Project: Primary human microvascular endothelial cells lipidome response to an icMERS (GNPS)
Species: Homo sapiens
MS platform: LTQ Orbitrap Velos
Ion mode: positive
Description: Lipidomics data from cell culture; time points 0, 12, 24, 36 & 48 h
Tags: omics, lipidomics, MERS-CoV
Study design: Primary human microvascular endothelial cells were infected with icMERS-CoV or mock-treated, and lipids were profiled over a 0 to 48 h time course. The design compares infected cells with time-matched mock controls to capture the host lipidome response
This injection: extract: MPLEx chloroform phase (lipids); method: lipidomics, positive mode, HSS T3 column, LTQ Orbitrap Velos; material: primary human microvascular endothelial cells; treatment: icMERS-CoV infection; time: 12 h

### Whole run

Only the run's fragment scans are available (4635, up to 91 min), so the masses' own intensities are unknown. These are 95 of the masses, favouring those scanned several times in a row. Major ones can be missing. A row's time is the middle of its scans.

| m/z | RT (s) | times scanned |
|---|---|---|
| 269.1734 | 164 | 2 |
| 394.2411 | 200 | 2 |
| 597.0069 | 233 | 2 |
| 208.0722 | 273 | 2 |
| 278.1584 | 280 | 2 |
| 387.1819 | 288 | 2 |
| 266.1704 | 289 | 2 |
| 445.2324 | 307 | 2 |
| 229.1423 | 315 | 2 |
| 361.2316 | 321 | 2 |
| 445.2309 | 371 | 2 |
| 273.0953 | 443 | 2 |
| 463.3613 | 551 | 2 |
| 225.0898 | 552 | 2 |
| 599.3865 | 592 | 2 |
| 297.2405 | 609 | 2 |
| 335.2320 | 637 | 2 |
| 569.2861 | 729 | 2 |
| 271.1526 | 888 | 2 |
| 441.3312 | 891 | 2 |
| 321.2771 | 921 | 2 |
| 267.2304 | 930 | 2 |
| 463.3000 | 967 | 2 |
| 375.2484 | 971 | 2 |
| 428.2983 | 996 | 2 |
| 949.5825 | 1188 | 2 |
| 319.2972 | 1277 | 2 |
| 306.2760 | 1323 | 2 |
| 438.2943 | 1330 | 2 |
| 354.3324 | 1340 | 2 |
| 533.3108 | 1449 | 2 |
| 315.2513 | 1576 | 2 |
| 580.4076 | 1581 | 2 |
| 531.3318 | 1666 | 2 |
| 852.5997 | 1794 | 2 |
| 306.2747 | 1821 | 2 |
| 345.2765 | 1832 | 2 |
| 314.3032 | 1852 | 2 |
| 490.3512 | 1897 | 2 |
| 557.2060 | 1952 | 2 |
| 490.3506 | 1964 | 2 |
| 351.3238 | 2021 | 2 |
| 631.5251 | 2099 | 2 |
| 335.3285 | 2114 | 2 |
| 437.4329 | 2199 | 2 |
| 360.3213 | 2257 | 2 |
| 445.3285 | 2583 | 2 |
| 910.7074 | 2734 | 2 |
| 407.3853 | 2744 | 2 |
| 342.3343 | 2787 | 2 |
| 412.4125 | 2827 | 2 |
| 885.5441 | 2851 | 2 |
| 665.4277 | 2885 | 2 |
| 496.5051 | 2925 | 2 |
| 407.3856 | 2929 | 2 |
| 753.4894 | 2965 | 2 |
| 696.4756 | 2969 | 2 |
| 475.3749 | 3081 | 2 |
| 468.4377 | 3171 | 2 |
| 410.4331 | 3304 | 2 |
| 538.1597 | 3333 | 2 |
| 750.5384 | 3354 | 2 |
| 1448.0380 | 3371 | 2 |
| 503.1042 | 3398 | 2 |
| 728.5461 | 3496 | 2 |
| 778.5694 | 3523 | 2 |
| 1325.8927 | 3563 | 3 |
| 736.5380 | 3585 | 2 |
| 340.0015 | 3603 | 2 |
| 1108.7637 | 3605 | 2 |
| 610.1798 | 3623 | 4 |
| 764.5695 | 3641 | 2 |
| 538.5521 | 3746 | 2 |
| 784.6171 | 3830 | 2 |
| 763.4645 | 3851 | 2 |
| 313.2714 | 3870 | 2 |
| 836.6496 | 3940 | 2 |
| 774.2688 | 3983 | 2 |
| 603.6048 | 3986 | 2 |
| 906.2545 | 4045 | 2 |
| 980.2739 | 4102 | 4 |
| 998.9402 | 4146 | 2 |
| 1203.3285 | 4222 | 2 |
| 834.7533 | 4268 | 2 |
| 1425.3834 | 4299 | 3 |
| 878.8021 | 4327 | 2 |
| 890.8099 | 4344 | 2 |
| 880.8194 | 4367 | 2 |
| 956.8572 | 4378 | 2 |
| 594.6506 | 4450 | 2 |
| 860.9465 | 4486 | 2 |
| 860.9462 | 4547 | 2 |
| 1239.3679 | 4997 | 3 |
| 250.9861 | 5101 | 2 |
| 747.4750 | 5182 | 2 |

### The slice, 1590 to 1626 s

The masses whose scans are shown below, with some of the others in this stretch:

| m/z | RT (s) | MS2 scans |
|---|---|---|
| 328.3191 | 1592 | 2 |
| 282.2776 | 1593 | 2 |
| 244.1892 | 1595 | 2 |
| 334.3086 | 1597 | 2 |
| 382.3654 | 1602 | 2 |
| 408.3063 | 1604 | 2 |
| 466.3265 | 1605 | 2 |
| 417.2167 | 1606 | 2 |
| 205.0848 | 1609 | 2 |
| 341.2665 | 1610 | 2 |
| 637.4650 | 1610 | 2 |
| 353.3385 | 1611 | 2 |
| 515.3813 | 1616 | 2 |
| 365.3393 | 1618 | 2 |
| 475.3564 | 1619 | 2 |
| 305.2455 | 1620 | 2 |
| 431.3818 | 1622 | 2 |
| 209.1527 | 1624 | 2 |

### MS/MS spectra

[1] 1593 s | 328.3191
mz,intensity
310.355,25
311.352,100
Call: The ion is C20H42NO2+. This scan alone may not settle the call. Some main peaks are unassigned, so the spectrum may be mixed.

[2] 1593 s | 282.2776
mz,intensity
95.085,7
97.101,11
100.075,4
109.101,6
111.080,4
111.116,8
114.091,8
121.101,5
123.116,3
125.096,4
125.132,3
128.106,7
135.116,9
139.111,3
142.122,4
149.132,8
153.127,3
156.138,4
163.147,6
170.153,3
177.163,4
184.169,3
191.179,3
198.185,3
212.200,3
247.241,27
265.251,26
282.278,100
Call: A weak lead: FA 18:1 amide, C18H35NO, [M+H]+.
Annotated peaks: 95.085 C7H11+; 97.101 C7H13+; 100.075 C5H10NO+; 109.101 C8H13+; 111.080 C7H11O+; 111.116 C8H15+; 114.091 C6H12NO+; 121.101 C9H13+; 123.116 C9H15+; 125.096 C8H13O+; 125.132 C9H17+; 128.106 C7H14NO+; 135.116 C10H15+; 139.111 C9H15O+; 142.122 C8H16NO+; 149.132 C11H17+; 153.127 C10H17O+; 156.138 C9H18NO+; 170.153 C10H20NO+; 184.169 C11H22NO+; 198.185 C12H24NO+; 212.200 C13H26NO+; 247.241 C18H31+; 265.251 C18H33O+; 282.278 precursor

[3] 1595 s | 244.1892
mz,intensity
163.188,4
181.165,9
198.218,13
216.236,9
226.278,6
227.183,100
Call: Best ion formula, uncertain: C13H26NO3+. Some main peaks are unassigned, so the spectrum may be mixed.

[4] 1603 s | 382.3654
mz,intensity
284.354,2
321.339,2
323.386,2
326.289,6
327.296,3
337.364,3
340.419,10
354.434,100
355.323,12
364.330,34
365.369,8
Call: The ion is C24H48NO2+. This scan alone may not settle the call.

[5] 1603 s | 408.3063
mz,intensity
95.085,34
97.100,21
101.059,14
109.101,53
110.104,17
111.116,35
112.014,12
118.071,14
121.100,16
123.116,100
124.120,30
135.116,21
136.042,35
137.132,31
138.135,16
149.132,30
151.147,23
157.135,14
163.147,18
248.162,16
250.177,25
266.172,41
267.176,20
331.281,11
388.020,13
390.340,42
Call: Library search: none. Formula: undetermined. Fragments with one fitting formula: 163.147 C12H19+, 151.147 C11H19+, 149.132 C11H17+, 137.132 C10H17+, 135.116 C10H15+, 123.116 C9H15+, 121.100 C9H13+, 111.116 C8H15+, 109.101 C8H13+, 97.100 C7H13+, 95.085 C7H11+.

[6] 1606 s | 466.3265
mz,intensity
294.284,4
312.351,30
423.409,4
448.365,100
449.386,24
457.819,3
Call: The ion is C23H49NO6P+. This scan alone may not settle the call. Some main peaks are unassigned, so the spectrum may be mixed.

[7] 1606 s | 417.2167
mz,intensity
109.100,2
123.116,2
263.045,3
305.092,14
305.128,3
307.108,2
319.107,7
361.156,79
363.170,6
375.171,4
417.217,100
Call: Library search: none. Formula candidates: C24H34O4P+, score 0.75. The first would be C24H33O4P as [M+H]+. Assuming C24H34O4P+: fragment formulas: 375.171 C21H28O4P+, 363.170 C20H28O4P+, 361.156 C20H26O4P+, 319.107 C17H20O4P+, 305.128 C17H22O3P+, 305.092 C16H18O4P+. Losses from the precursor: C4H8 to 361.156.

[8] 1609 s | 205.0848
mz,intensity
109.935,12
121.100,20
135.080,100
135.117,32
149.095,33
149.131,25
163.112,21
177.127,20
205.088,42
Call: Best ion formula, uncertain: C12H13O3+.
Annotated peaks: 121.100 C9H13+; 135.080 C9H11O+; 149.095 C10H13O+

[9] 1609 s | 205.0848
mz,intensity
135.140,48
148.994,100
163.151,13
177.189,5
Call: Best ion formula, uncertain: C12H13O3+. Some main peaks are unassigned, so the spectrum may be mixed.

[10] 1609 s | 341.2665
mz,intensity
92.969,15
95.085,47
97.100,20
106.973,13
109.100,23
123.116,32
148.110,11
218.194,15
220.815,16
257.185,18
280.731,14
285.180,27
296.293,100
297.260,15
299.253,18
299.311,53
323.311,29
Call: Best ion formula, uncertain: C20H37O4+. This ion alone may not settle the call.

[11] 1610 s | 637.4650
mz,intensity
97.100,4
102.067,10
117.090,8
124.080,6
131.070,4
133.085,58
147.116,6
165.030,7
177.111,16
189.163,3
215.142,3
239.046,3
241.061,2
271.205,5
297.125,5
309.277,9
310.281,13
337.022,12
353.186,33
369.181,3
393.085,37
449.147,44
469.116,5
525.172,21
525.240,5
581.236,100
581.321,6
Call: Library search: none. Formula: undetermined. Fragments with one fitting formula: 147.116 C11H15+, 133.085 C6H13O3+, 117.090 C6H13O2+.

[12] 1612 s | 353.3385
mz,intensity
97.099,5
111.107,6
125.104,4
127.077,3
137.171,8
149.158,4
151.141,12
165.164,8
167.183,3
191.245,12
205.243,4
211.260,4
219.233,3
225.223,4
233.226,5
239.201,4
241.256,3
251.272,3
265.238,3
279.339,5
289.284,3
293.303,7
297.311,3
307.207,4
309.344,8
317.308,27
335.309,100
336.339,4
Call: The ion is C23H45O2+. This scan alone may not settle the call. Some main peaks are unassigned, so the spectrum may be mixed.

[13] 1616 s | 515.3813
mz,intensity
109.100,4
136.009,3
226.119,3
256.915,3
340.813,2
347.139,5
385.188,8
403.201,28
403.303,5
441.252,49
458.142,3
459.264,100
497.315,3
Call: Best ion formula, uncertain: C31H51N2O4+. This ion alone may not settle the call. Some main peaks are unassigned, so the spectrum may be mixed.

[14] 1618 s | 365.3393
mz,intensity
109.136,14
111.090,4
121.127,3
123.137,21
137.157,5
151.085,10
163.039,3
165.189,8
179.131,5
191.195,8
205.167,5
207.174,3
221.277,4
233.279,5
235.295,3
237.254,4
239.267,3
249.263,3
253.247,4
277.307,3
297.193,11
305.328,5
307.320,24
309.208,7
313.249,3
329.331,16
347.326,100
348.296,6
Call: The ion is C24H45O2+. This scan alone may not settle the call.

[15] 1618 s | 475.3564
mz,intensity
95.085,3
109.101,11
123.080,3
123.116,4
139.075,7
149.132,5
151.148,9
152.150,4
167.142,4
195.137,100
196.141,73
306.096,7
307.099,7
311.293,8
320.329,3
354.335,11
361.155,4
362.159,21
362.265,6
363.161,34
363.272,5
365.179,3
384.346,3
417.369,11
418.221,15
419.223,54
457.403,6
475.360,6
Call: Best ion formula, uncertain: C29H48NO4+. What was isolated is the M+1 isotope of that ion.

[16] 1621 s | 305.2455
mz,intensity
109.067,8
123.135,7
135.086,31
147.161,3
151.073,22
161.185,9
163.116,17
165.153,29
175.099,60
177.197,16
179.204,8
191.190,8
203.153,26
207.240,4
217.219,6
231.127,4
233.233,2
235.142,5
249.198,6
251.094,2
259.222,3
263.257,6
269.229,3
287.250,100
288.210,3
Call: The ion is C20H33O2+. This scan alone may not settle the call. Some main peaks are unassigned, so the spectrum may be mixed.

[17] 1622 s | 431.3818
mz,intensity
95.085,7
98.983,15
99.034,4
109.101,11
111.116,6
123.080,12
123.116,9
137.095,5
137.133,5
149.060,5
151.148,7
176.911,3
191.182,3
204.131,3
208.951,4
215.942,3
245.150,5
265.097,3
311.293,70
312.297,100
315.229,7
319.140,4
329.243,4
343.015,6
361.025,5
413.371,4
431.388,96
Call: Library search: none. Formula: undetermined. Fragments with one fitting formula: 123.116 C9H15+, 123.080 C8H11O+, 111.116 C8H15+, 109.101 C8H13+, 95.085 C7H11+.

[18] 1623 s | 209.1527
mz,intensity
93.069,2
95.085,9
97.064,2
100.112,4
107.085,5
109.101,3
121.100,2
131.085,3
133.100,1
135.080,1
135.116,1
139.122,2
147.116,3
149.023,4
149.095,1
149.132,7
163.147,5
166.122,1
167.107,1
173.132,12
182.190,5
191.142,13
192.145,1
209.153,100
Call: Likely formula C13H20O2 ([M+H]+, ion C13H21O2+).
Annotated peaks: 93.069 C7H9+; 95.085 C7H11+; 97.064 C6H9O+; 107.085 C8H11+; 109.101 C8H13+; 121.100 C9H13+; 131.085 C10H11+; 133.100 C10H13+; 135.080 C9H11O+; 135.116 C10H15+; 147.116 C11H15+; 149.095 C10H13O+; 149.132 C11H17+; 163.147 C12H19+; 167.107 C10H15O2+; 173.132 C13H17+; 191.142 C13H19O+; 209.153 precursor

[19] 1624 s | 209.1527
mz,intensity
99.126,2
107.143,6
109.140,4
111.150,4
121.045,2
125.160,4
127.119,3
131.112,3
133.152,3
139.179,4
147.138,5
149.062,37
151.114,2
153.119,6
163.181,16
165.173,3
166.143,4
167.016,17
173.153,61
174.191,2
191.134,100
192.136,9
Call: The ion is C13H21O2+. This scan alone may not settle the call. Some main peaks are unassigned, so the spectrum may be mixed.

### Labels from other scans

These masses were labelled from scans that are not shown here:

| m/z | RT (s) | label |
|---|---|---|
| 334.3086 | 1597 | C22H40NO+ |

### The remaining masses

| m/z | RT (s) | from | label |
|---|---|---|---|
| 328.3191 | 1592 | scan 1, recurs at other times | probably C20H42NO2+ (the spectrum may be mixed) (perhaps background, or a peak's tail) |
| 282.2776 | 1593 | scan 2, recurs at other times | tentatively FA 18:1 amide, C18H35NO [M+H]+, usually a lab contaminant (perhaps background, or a peak's tail) |
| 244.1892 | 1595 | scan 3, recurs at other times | tentatively C13H26NO3+ (the spectrum may be mixed) (perhaps background, or a peak's tail) |
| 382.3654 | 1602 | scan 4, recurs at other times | probably C24H48NO2+ (perhaps background, or a peak's tail) |
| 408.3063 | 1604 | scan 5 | unknown |
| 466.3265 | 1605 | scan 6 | probably C23H49NO6P+ (the spectrum may be mixed) |
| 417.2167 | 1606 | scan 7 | unknown |
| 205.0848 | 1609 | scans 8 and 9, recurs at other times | tentatively C12H13O3+ (perhaps background, or a peak's tail) |
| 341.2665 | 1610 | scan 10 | tentatively C20H37O4+ |
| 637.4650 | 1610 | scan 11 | unknown |
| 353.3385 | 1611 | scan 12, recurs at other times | probably C23H45O2+ (the spectrum may be mixed) (perhaps background, or a peak's tail) |
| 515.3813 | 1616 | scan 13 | tentatively C31H51N2O4+ (the spectrum may be mixed) |
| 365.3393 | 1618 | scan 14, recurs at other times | probably C24H45O2+ (perhaps background, or a peak's tail) |
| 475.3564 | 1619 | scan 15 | perhaps an isotope peak of C29H48NO4+ |
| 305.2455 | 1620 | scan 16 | probably C20H33O2+ (the spectrum may be mixed) |
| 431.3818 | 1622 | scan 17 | unknown |
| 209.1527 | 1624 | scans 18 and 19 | probably C13H20O2 [M+H]+ |